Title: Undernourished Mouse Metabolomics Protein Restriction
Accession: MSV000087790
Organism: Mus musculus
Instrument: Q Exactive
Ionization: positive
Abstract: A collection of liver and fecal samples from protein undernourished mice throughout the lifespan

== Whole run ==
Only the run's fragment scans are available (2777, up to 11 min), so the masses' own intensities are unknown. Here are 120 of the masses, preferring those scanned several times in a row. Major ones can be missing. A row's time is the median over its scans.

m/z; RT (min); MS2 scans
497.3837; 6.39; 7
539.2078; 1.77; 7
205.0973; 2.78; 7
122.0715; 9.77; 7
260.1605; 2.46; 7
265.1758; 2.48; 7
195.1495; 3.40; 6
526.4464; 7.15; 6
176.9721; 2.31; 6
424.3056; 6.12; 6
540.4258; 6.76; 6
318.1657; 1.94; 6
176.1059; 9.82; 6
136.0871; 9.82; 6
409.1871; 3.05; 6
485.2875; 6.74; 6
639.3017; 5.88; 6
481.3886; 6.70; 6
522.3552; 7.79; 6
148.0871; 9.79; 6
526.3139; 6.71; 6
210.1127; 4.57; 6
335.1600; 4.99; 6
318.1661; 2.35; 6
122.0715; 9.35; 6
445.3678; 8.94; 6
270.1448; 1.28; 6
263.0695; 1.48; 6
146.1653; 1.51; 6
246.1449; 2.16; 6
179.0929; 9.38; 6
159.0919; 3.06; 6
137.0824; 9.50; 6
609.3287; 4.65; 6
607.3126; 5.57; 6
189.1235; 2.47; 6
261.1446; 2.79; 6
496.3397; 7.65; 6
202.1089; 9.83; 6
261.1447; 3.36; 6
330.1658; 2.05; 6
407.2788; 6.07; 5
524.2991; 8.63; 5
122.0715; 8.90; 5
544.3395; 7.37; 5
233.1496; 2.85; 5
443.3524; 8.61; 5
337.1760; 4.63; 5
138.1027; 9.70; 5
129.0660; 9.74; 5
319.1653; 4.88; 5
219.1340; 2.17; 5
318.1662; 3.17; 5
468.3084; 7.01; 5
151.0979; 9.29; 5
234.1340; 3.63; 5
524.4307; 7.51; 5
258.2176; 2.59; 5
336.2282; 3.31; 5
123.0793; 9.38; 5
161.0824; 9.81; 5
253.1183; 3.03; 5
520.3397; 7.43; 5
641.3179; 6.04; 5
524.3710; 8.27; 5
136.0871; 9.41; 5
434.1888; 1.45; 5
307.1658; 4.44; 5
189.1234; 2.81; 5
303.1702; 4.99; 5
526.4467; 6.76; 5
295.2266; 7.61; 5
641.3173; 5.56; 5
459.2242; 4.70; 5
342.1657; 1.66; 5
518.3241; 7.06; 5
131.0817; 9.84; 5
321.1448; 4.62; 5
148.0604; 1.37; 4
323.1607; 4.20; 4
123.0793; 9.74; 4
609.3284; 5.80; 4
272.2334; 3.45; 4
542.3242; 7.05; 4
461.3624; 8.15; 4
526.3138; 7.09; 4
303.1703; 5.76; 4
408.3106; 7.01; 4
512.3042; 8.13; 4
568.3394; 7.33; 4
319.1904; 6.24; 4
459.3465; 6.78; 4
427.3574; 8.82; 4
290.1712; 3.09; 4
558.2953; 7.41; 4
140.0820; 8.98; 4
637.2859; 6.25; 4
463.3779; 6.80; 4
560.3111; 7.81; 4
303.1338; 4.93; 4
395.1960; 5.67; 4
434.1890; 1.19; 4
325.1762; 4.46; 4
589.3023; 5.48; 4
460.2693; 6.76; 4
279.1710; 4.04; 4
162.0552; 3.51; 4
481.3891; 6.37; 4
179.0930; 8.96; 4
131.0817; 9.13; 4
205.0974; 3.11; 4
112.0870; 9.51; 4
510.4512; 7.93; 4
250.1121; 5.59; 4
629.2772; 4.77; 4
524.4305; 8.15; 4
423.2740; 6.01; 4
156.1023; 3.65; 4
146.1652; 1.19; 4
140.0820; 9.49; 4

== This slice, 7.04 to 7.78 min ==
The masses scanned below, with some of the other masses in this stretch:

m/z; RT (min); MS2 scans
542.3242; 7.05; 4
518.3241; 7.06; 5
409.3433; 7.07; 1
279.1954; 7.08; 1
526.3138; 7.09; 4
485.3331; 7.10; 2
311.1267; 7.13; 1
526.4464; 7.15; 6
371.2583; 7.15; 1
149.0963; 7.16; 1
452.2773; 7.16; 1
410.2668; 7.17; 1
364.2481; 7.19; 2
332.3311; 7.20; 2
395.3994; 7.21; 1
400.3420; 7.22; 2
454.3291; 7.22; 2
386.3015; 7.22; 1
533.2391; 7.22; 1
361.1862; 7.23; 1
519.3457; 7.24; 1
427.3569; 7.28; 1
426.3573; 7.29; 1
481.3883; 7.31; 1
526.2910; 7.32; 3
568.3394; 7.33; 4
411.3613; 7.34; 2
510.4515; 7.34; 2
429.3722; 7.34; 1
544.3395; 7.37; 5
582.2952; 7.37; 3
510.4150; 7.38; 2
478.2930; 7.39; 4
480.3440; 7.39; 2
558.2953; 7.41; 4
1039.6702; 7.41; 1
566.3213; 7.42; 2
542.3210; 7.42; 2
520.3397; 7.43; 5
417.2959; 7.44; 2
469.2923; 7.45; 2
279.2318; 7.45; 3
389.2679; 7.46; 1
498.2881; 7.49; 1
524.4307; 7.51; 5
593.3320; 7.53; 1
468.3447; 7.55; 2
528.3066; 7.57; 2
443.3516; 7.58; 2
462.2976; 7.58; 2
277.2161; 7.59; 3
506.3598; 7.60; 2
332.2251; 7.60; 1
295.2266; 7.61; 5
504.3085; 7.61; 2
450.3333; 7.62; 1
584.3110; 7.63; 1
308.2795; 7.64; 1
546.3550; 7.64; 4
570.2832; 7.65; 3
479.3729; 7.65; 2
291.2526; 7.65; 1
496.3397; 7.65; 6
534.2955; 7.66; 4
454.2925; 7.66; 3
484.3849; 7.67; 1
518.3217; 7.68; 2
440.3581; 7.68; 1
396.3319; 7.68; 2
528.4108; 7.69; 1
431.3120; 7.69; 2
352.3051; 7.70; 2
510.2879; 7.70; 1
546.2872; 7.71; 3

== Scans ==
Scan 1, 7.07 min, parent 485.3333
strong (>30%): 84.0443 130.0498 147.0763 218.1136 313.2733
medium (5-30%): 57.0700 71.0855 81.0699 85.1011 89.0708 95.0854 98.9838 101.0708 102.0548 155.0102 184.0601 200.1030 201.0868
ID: Likely formula C24H44N4O6 ([M+H]+, ion C24H45N4O6+). Class: Carboxylic acids and derivatives.
Candidates for C24H44N4O6 [M+H]+, with the chance of each:
  CCCCCCCCCCCCCC(=O)NCC(=O)NC(C)C(=O)NC(CCC(N)=O)C(=O)O: 0.46
  not listed: 0.54
Peaks:
  m/z 57.0700 C4H9+
  m/z 71.0855 C5H11+
  m/z 81.0699 C6H9+
  m/z 84.0443 C4H6NO+
  m/z 85.1011 C6H13+
  m/z 89.0708 C3H9N2O+
  m/z 95.0854 C7H11+
  m/z 101.0708 C4H9N2O+
  m/z 102.0548 C4H8NO2+
  m/z 130.0498 C5H8NO3+
  m/z 147.0763 C5H11N2O3+
  m/z 184.0601 C8H10NO4+
  m/z 200.1030 C8H14N3O3+
  m/z 201.0868 C8H13N2O4+
  m/z 218.1136 C8H16N3O4+
  m/z 313.2733 C19H37O3+

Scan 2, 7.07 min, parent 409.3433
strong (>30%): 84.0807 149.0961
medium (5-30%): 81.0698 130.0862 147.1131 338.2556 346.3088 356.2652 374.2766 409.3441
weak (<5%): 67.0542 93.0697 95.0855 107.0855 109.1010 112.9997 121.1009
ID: Level 3: C24H44N2O3 | [M+H]+ | FA 18:2 amide of lysine or isomer. The chain is known only by its carbons and double bonds. Class: N-acyl amide.
Peaks:
  m/z 67.0542 C5H7+
  m/z 81.0698 C6H9+
  m/z 84.0807 C5H10N+
  m/z 95.0855 C7H11+
  m/z 130.0862 C6H12NO2+
  m/z 147.1131 C6H15N2O2+
  m/z 409.3441 precursor

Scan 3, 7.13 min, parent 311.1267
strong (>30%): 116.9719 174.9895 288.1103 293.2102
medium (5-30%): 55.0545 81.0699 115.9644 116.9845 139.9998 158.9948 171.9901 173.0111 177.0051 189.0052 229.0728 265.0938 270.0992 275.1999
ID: Fragments with one fitting formula: 81.0699 C6H9+, 55.0545 C4H7+. No confident formula. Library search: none.

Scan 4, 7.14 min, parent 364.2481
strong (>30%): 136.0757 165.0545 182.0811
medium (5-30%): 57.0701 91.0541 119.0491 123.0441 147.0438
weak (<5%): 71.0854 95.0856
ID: N-Dodecanoyl-L-Tyrosine, C21H33NO4, [M+H]+, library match (level 2). SMILES CCCCCCCCCCCC(=O)NC(Cc1ccc(O)cc1)C(=O)O Chain isomers are possible. (Organic acids and derivatives > Carboxylic acids and derivatives).
Peaks:
  m/z 57.0701 C4H9+
  m/z 71.0854 C5H11+
  m/z 91.0541 C7H7+
  m/z 95.0856 C7H11+
  m/z 119.0491 C8H7O+
  m/z 123.0441 C7H7O2+
  m/z 136.0757 C8H10NO+
  m/z 147.0438 C9H7O2+
  m/z 165.0545 C9H9O3+
  m/z 182.0811 C9H12NO3+

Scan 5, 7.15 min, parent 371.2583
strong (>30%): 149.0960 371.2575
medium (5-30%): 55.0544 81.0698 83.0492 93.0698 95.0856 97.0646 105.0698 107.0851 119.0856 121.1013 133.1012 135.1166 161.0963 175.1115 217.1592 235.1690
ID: Likely 3-oxochola-4,6-dien-24-oate, CC(CCC(=O)O)C1CCC2C3C=CC4=CC(=O)CCC4(C)C3CCC12C (C24H34O3, [M+H]+). Class: Steroids and steroid derivatives.
Candidates for C24H34O3 [M+H]+, with the chance of each:
  3-oxochola-4,6-dien-24-oate, CC(CCC(=O)O)C1CCC2C3C=CC4=CC(=O)CCC4(C)C3CCC12C: 0.86
  not listed: 0.14
Peaks:
  m/z 55.0544 C4H7+
  m/z 81.0698 C6H9+
  m/z 83.0492 C5H7O+
  m/z 93.0698 C7H9+
  m/z 95.0856 C7H11+
  m/z 97.0646 C6H9O+
  m/z 105.0698 C8H9+
  m/z 107.0851 C8H11+
  m/z 119.0856 C9H11+
  m/z 121.1013 C9H13+
  m/z 133.1012 C10H13+
  m/z 135.1166 C10H15+
  m/z 149.0960 C10H13O+
  m/z 161.0963 C11H13O+
  m/z 175.1115 C12H15O+
  m/z 217.1592 C15H21O+
  m/z 235.1690 C15H23O2+
  m/z 371.2575 precursor

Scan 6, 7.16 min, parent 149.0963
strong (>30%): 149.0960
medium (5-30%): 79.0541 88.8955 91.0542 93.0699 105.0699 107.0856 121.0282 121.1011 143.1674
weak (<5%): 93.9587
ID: The ion is C10H13O+. May be an in-source fragment.
Peaks:
  m/z 79.0541 C6H7+ loss of C4H6O
  m/z 91.0542 C7H7+ loss of C3H6O
  m/z 93.0699 C7H9+ loss of C3H4O
  m/z 105.0699 C8H9+ loss of C2H4O
  m/z 107.0856 C8H11+ loss of C2H2O
  m/z 121.1011 C9H13+ loss of CO
  m/z 149.0960 precursor

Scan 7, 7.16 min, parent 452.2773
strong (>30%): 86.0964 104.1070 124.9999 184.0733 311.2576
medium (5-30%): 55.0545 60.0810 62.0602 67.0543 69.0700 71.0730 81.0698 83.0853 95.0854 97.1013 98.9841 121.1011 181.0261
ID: The ion is C21H43NO7P+. Class: Glycerophospholipids.
Peaks:
  m/z 55.0545 C4H7+
  m/z 60.0810 C3H10N+
  m/z 62.0602 C2H8NO+
  m/z 67.0543 C5H7+
  m/z 69.0700 C5H9+
  m/z 81.0698 C6H9+
  m/z 83.0853 C6H11+
  m/z 86.0964 C5H12N+
  m/z 95.0854 C7H11+
  m/z 97.1013 C7H13+
  m/z 98.9841 H4O4P+
  m/z 104.1070 C5H14NO+
  m/z 121.1011 C9H13+
  m/z 124.9999 C2H6O4P+
  m/z 181.0261 C5H10O5P+
  m/z 184.0733 C5H15NO4P+
  m/z 311.2576 C19H35O3+

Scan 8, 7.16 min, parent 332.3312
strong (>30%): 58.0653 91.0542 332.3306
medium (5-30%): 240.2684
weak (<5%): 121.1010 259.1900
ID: The ion is C23H42N+. Class: Benzene and substituted derivatives.
Peaks:
  m/z 58.0653 C3H8N+
  m/z 91.0542 C7H7+
  m/z 240.2684 C16H34N+ loss of C7H8
  m/z 332.3306 precursor

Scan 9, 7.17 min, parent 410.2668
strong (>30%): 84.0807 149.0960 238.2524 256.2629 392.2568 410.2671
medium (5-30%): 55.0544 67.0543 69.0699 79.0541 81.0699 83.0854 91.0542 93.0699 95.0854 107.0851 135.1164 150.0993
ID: Tentative composition C19H41NO6P+.
Peaks:
  m/z 55.0544 C4H7+
  m/z 67.0543 C5H7+
  m/z 69.0699 C5H9+
  m/z 79.0541 C6H7+
  m/z 81.0699 C6H9+
  m/z 83.0854 C6H11+
  m/z 84.0807 C5H10N+
  m/z 91.0542 C7H7+
  m/z 93.0699 C7H9+
  m/z 95.0854 C7H11+
  m/z 107.0851 C8H11+
  m/z 135.1164 C10H15+
  m/z 149.0960 C10H13O+
  m/z 238.2524 C16H32N+
  m/z 256.2629 C16H34NO+
  m/z 392.2568 C19H39NO5P+ loss of H2O
  m/z 410.2671 precursor

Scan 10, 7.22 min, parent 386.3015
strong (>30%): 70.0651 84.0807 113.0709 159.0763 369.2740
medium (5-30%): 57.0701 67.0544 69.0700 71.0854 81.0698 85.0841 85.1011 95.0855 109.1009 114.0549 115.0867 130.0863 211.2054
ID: [M+H]+ of C20H39N3O4. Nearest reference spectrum Citrulline-C14:0, C(CCCCCCCCCC)CCC(=O)NC(CCCNC(N)=O)C(=O)O; the fit is partial, so an isomer is as likely. The spectrum does not place double bonds or branches.
Peaks:
  m/z 57.0701 C4H9+
  m/z 67.0544 C5H7+
  m/z 69.0700 C5H9+
  m/z 70.0651 C4H8N+
  m/z 71.0854 C5H11+
  m/z 81.0698 C6H9+
  m/z 85.1011 C6H13+
  m/z 95.0855 C7H11+
  m/z 109.1009 C8H13+
  m/z 113.0709 C5H9N2O+
  m/z 114.0549 C5H8NO2+
  m/z 115.0867 C5H11N2O+
  m/z 159.0763 C6H11N2O3+

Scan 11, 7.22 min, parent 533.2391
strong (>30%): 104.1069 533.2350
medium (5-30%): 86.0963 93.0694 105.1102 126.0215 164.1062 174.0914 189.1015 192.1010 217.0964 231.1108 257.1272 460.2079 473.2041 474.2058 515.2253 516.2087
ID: Fragments with one fitting formula: 104.1069 C5H14NO+, 93.0694 C7H9+, 86.0963 C5H12N+. Often a marker: 104.1069 (choline), 86.0963 (leucine or isoleucine immonium); isomers are possible. No confident formula. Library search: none.

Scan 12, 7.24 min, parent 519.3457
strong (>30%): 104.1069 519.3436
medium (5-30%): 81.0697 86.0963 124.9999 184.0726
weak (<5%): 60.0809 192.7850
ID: Fragments with one fitting formula: 104.1069 C5H14NO+, 86.0963 C5H12N+, 81.0697 C6H9+, 60.0809 C3H10N+. Often a marker: 104.1069 (choline); isomers are possible. No confident formula. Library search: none.

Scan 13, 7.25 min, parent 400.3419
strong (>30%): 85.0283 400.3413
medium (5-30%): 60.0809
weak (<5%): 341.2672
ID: The ion is C23H46NO4+. Class: Fatty Acyls.
Peaks:
  m/z 60.0809 C3H10N+
  m/z 85.0283 C4H5O2+
  m/z 341.2672 C20H37O4+ loss of C3H9N
  m/z 400.3413 precursor

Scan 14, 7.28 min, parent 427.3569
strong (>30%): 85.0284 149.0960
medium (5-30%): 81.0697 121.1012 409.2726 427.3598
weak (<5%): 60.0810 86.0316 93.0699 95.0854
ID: The ion is C29H47O2+. Class: Prenol lipids.
Candidates for C29H46O2 [M+H]+, with the chance of each:
  CC(C)=CCCC(C)=CCCC(C)CCCC1(C)CCc2c(C)c(O)c(C)c(C)c2O1: 0.23
  CC(C)=CCCC(C)=CCCC(C)=CCCC(C)CCc1c(C)c(O)c(C)c(C)c1O: 0.14
  not listed: 0.63
Peaks:
  m/z 81.0697 C6H9+
  m/z 85.0284 C4H5O2+
  m/z 93.0699 C7H9+
  m/z 95.0854 C7H11+
  m/z 121.1012 C9H13+
  m/z 149.0960 C10H13O+
  m/z 427.3598 precursor

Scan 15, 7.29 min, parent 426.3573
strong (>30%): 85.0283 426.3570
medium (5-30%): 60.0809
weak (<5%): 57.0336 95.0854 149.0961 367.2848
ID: The ion is C25H48NO4+. Class: Fatty Acyls.
Peaks:
  m/z 60.0809 C3H10N+
  m/z 85.0283 C4H5O2+
  m/z 149.0961 C10H13O+
  m/z 426.3570 precursor

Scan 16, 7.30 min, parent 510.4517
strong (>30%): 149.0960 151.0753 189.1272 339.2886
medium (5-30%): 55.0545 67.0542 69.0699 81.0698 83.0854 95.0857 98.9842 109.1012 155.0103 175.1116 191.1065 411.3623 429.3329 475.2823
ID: Ranked ion formulas (unconfirmed): C31H60NO4+ 0.80. Under C31H60NO4+: peaks explained: 411.3623 C29H47O+, 339.2886 C21H39O3+, 191.1065 C12H15O2+, 189.1272 C13H17O+, 175.1116 C12H15O+, 151.0753 C9H11O2+, 149.0960 C10H13O+, 109.1012 C8H13+, 95.0857 C7H11+, 83.0854 C6H11+, 81.0698 C6H9+, 69.0699 C5H9+, 67.0542 C5H7+, 55.0545 C4H7+. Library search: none.

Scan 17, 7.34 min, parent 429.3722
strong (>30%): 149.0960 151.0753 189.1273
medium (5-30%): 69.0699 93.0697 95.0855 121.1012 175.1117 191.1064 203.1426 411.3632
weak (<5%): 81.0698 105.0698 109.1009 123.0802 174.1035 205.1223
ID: The ion is C29H49O2+.
Peaks:
  m/z 69.0699 C5H9+
  m/z 81.0698 C6H9+
  m/z 93.0697 C7H9+
  m/z 95.0855 C7H11+
  m/z 121.1012 C9H13+
  m/z 149.0960 C10H13O+
  m/z 151.0753 C9H11O2+
  m/z 175.1117 C12H15O+
  m/z 189.1273 C13H17O+
  m/z 191.1064 C12H15O2+
  m/z 203.1426 C14H19O+
  m/z 205.1223 C13H17O2+
  m/z 411.3632 C29H47O+ loss of H2O

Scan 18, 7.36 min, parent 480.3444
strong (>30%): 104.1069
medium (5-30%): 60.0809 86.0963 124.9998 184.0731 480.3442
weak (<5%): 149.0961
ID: The ion is C24H51NO6P+. Class: Glycerophospholipids.
Peaks:
  m/z 60.0809 C3H10N+
  m/z 86.0963 C5H12N+
  m/z 104.1069 C5H14NO+
  m/z 124.9998 C2H6O4P+
  m/z 184.0731 C5H15NO4P+
  m/z 480.3442 precursor

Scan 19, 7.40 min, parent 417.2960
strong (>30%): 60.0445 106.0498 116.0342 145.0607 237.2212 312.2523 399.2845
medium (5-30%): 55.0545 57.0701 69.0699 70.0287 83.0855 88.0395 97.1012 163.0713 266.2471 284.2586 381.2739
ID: Likely formula C21H40N2O6 ([M+H]+, ion C21H41N2O6+). Class: Carboxylic acids and derivatives.
Candidates for C21H40N2O6 [M+H]+, with the chance of each:
  CCCCCCCCCCCCCC(O)CC(=O)NCC(=O)NC(CO)C(=O)O (in silico): 0.15
  CC(C)CCCCCCCCCCC(O)CC(=O)NCC(=O)NC(CO)C(=O)O (in silico): 0.06
  not listed: 0.79
Peaks:
  m/z 55.0545 C4H7+
  m/z 57.0701 C4H9+
  m/z 60.0445 C2H6NO+
  m/z 69.0699 C5H9+
  m/z 70.0287 C3H4NO+
  m/z 83.0855 C6H11+
  m/z 88.0395 C3H6NO2+
  m/z 97.1012 C7H13+
  m/z 106.0498 C3H8NO3+
  m/z 116.0342 C4H6NO3+
  m/z 145.0607 C5H9N2O3+
  m/z 163.0713 C5H11N2O4+
  m/z 237.2212 C16H29O+
  m/z 266.2471 C17H32NO+
  m/z 284.2586 C17H34NO2+
  m/z 312.2523 C18H34NO3+
  m/z 381.2739 C21H37N2O4+ loss of 2 H2O
  m/z 399.2845 C21H39N2O5+ loss of H2O

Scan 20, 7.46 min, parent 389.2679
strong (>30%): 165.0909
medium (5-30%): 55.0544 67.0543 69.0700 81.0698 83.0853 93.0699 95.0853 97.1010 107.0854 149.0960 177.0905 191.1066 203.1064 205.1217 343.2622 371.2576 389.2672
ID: The ion is C24H37O4+.
Peaks:
  m/z 55.0544 C4H7+
  m/z 67.0543 C5H7+
  m/z 69.0700 C5H9+
  m/z 81.0698 C6H9+
  m/z 83.0853 C6H11+
  m/z 93.0699 C7H9+
  m/z 95.0853 C7H11+
  m/z 97.1010 C7H13+
  m/z 107.0854 C8H11+
  m/z 149.0960 C10H13O+
  m/z 165.0909 C10H13O2+
  m/z 177.0905 C11H13O2+
  m/z 191.1066 C12H15O2+
  m/z 203.1064 C13H15O2+
  m/z 205.1217 C13H17O2+
  m/z 343.2622 C23H35O2+ loss of CH2O2
  m/z 371.2576 C24H35O3+ loss of H2O
  m/z 389.2672 precursor

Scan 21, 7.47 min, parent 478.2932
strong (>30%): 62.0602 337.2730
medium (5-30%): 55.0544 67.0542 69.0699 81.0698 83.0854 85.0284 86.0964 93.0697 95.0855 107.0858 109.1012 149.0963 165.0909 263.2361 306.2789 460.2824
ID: Level 3: LPE 18:2 | C23H44NO7P | [M+H]+. The chain is known only by its carbons and double bonds.
Peaks:
  m/z 55.0544 C4H7+
  m/z 62.0602 C2H8NO+
  m/z 67.0542 C5H7+
  m/z 69.0699 C5H9+
  m/z 81.0698 C6H9+
  m/z 83.0854 C6H11+
  m/z 85.0284 C4H5O2+
  m/z 93.0697 C7H9+
  m/z 95.0855 C7H11+
  m/z 107.0858 C8H11+
  m/z 109.1012 C8H13+
  m/z 149.0963 C10H13O+
  m/z 165.0909 C10H13O2+
  m/z 263.2361 C18H31O+
  m/z 306.2789 C20H36NO+
  m/z 337.2730 C21H37O3+
  m/z 460.2824 C23H43NO6P+ loss of H2O

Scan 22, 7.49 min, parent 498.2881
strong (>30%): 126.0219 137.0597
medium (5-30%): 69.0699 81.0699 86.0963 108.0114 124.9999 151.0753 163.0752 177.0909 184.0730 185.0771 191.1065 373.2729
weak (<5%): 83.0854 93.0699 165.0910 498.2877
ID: Likely formula C26H43NO6S ([M+H]+, ion C26H44NO6S+).
Peaks:
  m/z 69.0699 C5H9+
  m/z 81.0699 C6H9+
  m/z 83.0854 C6H11+
  m/z 86.0963 C5H12N+
  m/z 93.0699 C7H9+
  m/z 108.0114 C2H6NO2S+
  m/z 126.0219 C2H8NO3S+
  m/z 137.0597 C8H9O2+
  m/z 151.0753 C9H11O2+
  m/z 163.0752 C10H11O2+
  m/z 165.0910 C10H13O2+
  m/z 177.0909 C11H13O2+
  m/z 191.1065 C12H15O2+
  m/z 373.2729 C24H37O3+
  m/z 498.2877 precursor

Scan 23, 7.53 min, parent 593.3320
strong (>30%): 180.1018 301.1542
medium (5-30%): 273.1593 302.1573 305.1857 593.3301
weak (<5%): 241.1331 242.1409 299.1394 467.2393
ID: Likely formula C33H44N4O6 ([M+H]+, ion C33H45N4O6+). Class: Tetrapyrroles and derivatives.
Peaks:
  m/z 180.1018 C10H14NO2+
  m/z 273.1593 C16H21N2O2+
  m/z 301.1542 C17H21N2O3+
  m/z 305.1857 C17H25N2O3+
  m/z 593.3301 precursor

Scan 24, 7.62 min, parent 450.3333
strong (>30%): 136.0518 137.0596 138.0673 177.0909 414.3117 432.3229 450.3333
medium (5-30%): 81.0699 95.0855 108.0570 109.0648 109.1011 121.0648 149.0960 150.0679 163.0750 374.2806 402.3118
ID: Tentative composition C23H49NO5P+. Another ion of the same compound would help confirm this.
Peaks:
  m/z 81.0699 C6H9+
  m/z 95.0855 C7H11+
  m/z 109.0648 C7H9O+
  m/z 109.1011 C8H13+
  m/z 121.0648 C8H9O+
  m/z 137.0596 C8H9O2+
  m/z 149.0960 C10H13O+
  m/z 163.0750 C10H11O2+
  m/z 177.0909 C11H13O2+
  m/z 374.2806 C20H41NO3P+ loss of C3H8O2
  m/z 402.3118 C22H45NO3P+ loss of CH4O2
  m/z 414.3117 C23H45NO3P+ loss of 2 H2O
  m/z 432.3229 C23H47NO4P+ loss of H2O
  m/z 450.3333 precursor

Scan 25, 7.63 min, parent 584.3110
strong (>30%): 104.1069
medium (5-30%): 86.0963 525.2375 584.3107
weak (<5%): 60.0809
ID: Mass differences fit C3H9N to 525.2375. Fragments with one fitting formula: 104.1069 C5H14NO+, 86.0963 C5H12N+. Often a marker: 104.1069 (choline), 86.0963 (leucine or isoleucine immonium); isomers are possible. No confident formula. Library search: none.

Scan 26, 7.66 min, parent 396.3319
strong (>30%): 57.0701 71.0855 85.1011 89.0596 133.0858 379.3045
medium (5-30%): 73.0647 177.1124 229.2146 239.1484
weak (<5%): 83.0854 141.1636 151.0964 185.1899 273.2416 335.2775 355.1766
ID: [M+NH4]+ of C20H42O6; a weak lead is 2-[2-[2-[2-(2-decoxyethoxy)ethoxy]ethoxy]ethoxy]ethanol, CCCCCCCCCCOCCOCCOCCOCCOCCO or something close to it. Class: Organooxygen compounds.
Peaks:
  m/z 57.0701 C4H9+
  m/z 71.0855 C5H11+
  m/z 73.0647 C4H9O+
  m/z 83.0854 C6H11+
  m/z 85.1011 C6H13+
  m/z 89.0596 C4H9O2+
  m/z 133.0858 C6H13O3+
  m/z 141.1636 C10H21+
  m/z 177.1124 C8H17O4+
  m/z 185.1899 C12H25O+
  m/z 239.1484 C10H23O6+
  m/z 379.3045 C20H43O6+ loss of NH3

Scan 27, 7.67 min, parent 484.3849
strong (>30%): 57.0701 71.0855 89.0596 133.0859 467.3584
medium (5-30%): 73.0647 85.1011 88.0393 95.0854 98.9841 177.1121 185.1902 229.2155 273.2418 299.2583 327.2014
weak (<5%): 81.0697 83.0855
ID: [M+NH4]+ of C24H50O8; a weak lead is CCCCCCCCCCOCCOCCOCCOCCOCCOCCOCCO or something close to it.
Peaks:
  m/z 57.0701 C4H9+
  m/z 71.0855 C5H11+
  m/z 73.0647 C4H9O+
  m/z 81.0697 C6H9+
  m/z 83.0855 C6H11+
  m/z 85.1011 C6H13+
  m/z 89.0596 C4H9O2+
  m/z 95.0854 C7H11+
  m/z 133.0859 C6H13O3+
  m/z 177.1121 C8H17O4+
  m/z 185.1902 C12H25O+
  m/z 229.2155 C14H29O2+
  m/z 327.2014 C14H31O8+
  m/z 467.3584 C24H51O8+ loss of NH3

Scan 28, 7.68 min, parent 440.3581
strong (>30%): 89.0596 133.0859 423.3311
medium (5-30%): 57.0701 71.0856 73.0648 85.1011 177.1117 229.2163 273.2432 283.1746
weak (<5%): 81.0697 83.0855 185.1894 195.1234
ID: [M+NH4]+ of C22H46O7; a weak lead is CCCCCCCCCCOCCOCCOCCOCCOCCOCCO or something close to it. Class: Organooxygen compounds.
Peaks:
  m/z 57.0701 C4H9+
  m/z 71.0856 C5H11+
  m/z 73.0648 C4H9O+
  m/z 81.0697 C6H9+
  m/z 83.0855 C6H11+
  m/z 85.1011 C6H13+
  m/z 89.0596 C4H9O2+
  m/z 133.0859 C6H13O3+
  m/z 177.1117 C8H17O4+
  m/z 185.1894 C12H25O+
  m/z 229.2163 C14H29O2+
  m/z 283.1746 C12H27O7+
  m/z 423.3311 C22H47O7+ loss of NH3

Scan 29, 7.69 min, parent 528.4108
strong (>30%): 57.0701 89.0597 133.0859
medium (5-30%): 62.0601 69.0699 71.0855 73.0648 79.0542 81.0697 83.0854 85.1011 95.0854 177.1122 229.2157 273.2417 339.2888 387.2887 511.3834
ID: [M+NH4]+ of C26H54O9; a weak lead is CCCCCCCCCCOCCOCCOCCOCCOCCOCCOCCOCCO or something close to it. Class: Organooxygen compounds.
Peaks:
  m/z 57.0701 C4H9+
  m/z 69.0699 C5H9+
  m/z 71.0855 C5H11+
  m/z 73.0648 C4H9O+
  m/z 79.0542 C6H7+
  m/z 81.0697 C6H9+
  m/z 83.0854 C6H11+
  m/z 85.1011 C6H13+
  m/z 89.0597 C4H9O2+
  m/z 95.0854 C7H11+
  m/z 133.0859 C6H13O3+
  m/z 177.1122 C8H17O4+
  m/z 229.2157 C14H29O2+
  m/z 273.2417 C16H33O3+
  m/z 511.3834 C26H55O9+ loss of NH3

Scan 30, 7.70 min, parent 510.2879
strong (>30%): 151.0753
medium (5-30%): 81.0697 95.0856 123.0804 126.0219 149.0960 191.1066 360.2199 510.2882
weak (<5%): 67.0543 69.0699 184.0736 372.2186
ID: Tentative composition C27H44NO6S+.
Peaks:
  m/z 67.0543 C5H7+
  m/z 81.0697 C6H9+
  m/z 95.0856 C7H11+
  m/z 123.0804 C8H11O+
  m/z 126.0219 C2H8NO3S+
  m/z 149.0960 C10H13O+
  m/z 151.0753 C9H11O2+
  m/z 191.1066 C12H15O2+
  m/z 360.2199 C18H34NO4S+
  m/z 372.2186 C19H34NO4S+
  m/z 510.2882 precursor

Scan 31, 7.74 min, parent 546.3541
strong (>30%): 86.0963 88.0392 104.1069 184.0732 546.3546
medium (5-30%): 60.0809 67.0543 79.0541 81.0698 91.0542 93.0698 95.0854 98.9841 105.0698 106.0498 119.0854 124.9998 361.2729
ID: LPC 20:3, C28H52NO7P, [M+H]+; lysophosphatidylcholine by its class-specific fragments. The chain is known only by its carbons and double bonds.
Peaks:
  m/z 60.0809 C3H10N+
  m/z 67.0543 C5H7+
  m/z 79.0541 C6H7+
  m/z 81.0698 C6H9+
  m/z 86.0963 C5H12N+
  m/z 88.0392 C3H6NO2+
  m/z 91.0542 C7H7+
  m/z 93.0698 C7H9+
  m/z 95.0854 C7H11+
  m/z 98.9841 H4O4P+
  m/z 104.1069 C5H14NO+
  m/z 105.0698 C8H9+
  m/z 106.0498 C3H8NO3+
  m/z 119.0854 C9H11+
  m/z 124.9998 C2H6O4P+
  m/z 184.0732 C5H15NO4P+
  m/z 361.2729 C23H37O3+
  m/z 546.3546 precursor

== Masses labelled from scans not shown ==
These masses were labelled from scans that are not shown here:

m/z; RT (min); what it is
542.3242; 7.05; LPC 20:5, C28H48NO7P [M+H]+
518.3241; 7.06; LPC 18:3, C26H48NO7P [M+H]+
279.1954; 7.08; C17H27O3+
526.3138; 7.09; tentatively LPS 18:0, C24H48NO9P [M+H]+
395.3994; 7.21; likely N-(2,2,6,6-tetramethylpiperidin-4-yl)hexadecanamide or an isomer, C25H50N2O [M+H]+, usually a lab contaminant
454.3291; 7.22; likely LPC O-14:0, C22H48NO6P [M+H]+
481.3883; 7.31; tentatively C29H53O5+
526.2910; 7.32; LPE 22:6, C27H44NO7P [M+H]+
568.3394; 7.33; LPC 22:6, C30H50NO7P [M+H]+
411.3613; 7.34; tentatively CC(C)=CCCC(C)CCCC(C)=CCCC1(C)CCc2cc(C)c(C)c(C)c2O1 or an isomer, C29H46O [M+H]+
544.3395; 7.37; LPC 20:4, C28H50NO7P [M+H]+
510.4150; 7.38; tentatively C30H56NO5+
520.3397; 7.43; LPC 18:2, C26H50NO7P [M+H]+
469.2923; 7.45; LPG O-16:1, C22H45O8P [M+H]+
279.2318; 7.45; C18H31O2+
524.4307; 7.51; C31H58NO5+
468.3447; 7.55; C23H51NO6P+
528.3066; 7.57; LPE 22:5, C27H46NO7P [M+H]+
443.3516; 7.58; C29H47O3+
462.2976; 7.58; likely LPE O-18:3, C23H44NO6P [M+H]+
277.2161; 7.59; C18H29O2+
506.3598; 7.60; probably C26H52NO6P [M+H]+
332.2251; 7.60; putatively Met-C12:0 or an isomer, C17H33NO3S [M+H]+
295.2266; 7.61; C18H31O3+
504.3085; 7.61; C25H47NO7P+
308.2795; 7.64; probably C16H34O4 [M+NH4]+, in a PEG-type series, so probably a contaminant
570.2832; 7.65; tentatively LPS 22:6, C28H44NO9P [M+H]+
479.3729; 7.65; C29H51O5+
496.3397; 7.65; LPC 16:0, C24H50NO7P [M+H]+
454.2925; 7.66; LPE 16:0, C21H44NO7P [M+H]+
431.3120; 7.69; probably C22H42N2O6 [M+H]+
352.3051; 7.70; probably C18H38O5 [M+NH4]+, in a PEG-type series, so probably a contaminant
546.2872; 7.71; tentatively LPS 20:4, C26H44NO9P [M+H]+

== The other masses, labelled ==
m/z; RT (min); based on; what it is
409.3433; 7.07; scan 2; tentatively FA 18:2 amide of lysine or an isomer, C24H44N2O3 [M+H]+
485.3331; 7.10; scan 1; probably C24H44N4O6 [M+H]+
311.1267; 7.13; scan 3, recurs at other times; not assigned (perhaps background, or a peak's tail)
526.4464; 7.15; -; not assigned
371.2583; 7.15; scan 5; likely 3-oxochola-4,6-dien-24-oate, C24H34O3 [M+H]+
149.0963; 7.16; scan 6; C10H13O+
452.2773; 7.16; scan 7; C21H43NO7P+
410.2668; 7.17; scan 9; tentatively C19H41NO6P+
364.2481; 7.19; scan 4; putatively N-Dodecanoyl-L-Tyrosine or an isomer, C21H33NO4 [M+H]+
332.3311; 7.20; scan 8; C23H42N+
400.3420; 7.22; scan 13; C23H46NO4+
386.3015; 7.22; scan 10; tentatively Citrulline-C14:0 or an isomer, C20H39N3O4 [M+H]+
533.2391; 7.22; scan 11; not assigned
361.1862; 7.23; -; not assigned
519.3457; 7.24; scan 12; not assigned
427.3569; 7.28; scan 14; C29H47O2+
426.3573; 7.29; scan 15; C25H48NO4+
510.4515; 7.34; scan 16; not assigned
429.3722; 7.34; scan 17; C29H49O2+
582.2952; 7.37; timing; probably [M+K]+ of the molecule that gives 544.3395 (LPC 20:4)
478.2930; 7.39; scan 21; LPE 18:2, C23H44NO7P [M+H]+
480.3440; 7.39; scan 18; C24H51NO6P+
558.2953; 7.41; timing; probably [M+K]+ of the molecule that gives 520.3397 (LPC 18:2)
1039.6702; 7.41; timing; probably [2M+H]+ of the molecule that gives 520.3397 (LPC 18:2)
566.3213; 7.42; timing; probably [M+Na]+ of the molecule that gives 544.3395 (LPC 20:4)
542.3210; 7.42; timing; probably [M+Na]+ of the molecule that gives 520.3397 (LPC 18:2)
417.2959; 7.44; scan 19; probably C21H40N2O6 [M+H]+
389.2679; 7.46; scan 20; C24H37O4+
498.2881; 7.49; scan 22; probably C26H43NO6S [M+H]+
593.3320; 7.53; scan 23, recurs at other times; probably C33H44N4O6 [M+H]+ (perhaps background, or a peak's tail)
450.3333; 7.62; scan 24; tentatively C23H49NO5P+
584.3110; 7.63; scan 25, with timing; probably [M+K]+ of the molecule that gives 546.3550 (LPC 20:3)
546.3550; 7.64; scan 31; LPC 20:3, C28H52NO7P [M+H]+
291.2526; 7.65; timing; probably [M+H]+ of the molecule that gives 308.2795 (C16H34O4), in a PEG-type series, so probably a contaminant
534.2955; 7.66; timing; probably [M+K]+ of the molecule that gives 496.3397 (LPC 16:0)
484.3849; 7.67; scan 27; tentatively CCCCCCCCCCOCCOCCOCCOCCOCCOCCOCCO or an isomer, C24H50O8 [M+NH4]+, usually a lab contaminant
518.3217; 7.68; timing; probably [M+Na]+ of the molecule that gives 496.3397 (LPC 16:0)
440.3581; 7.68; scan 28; tentatively CCCCCCCCCCOCCOCCOCCOCCOCCOCCO or an isomer, C22H46O7 [M+NH4]+, usually a lab contaminant
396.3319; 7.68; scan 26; tentatively 2-[2-[2-[2-(2-decoxyethoxy)ethoxy]ethoxy]ethoxy]ethanol or an isomer, C20H42O6 [M+NH4]+, usually a lab contaminant
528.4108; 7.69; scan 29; tentatively CCCCCCCCCCOCCOCCOCCOCCOCCOCCOCCOCCO or an isomer, C26H54O9 [M+NH4]+, usually a lab contaminant
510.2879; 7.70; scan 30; tentatively C27H44NO6S+

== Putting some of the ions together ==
- At 7.37 min, 3 masses probably come from one molecule, LPC 20:4 (C28H50NO7P): 544.3395 [M+H]+, 566.3213 [M+Na]+ and 582.2952 [M+K]+.
- At 7.43 min, 4 masses probably come from one molecule, LPC 18:2 (C26H50NO7P): 520.3397 [M+H]+, 542.3210 [M+Na]+, 558.2953 [M+K]+ and 1039.6702 [2M+H]+.
- At 7.64 min, 2 masses probably come from one molecule, C16H34O4, in a PEG-type series, so probably a contaminant: 308.2795 [M+NH4]+ and 291.2526 [M+H]+.
- At 7.64 min, 2 masses probably come from one molecule, LPC 20:3 (C28H52NO7P): 546.3550 [M+H]+ and 584.3110 [M+K]+.
- At 7.65 min, 3 masses probably come from one molecule, LPC 16:0 (C24H50NO7P): 496.3397 [M+H]+, 518.3217 [M+Na]+ and 534.2955 [M+K]+.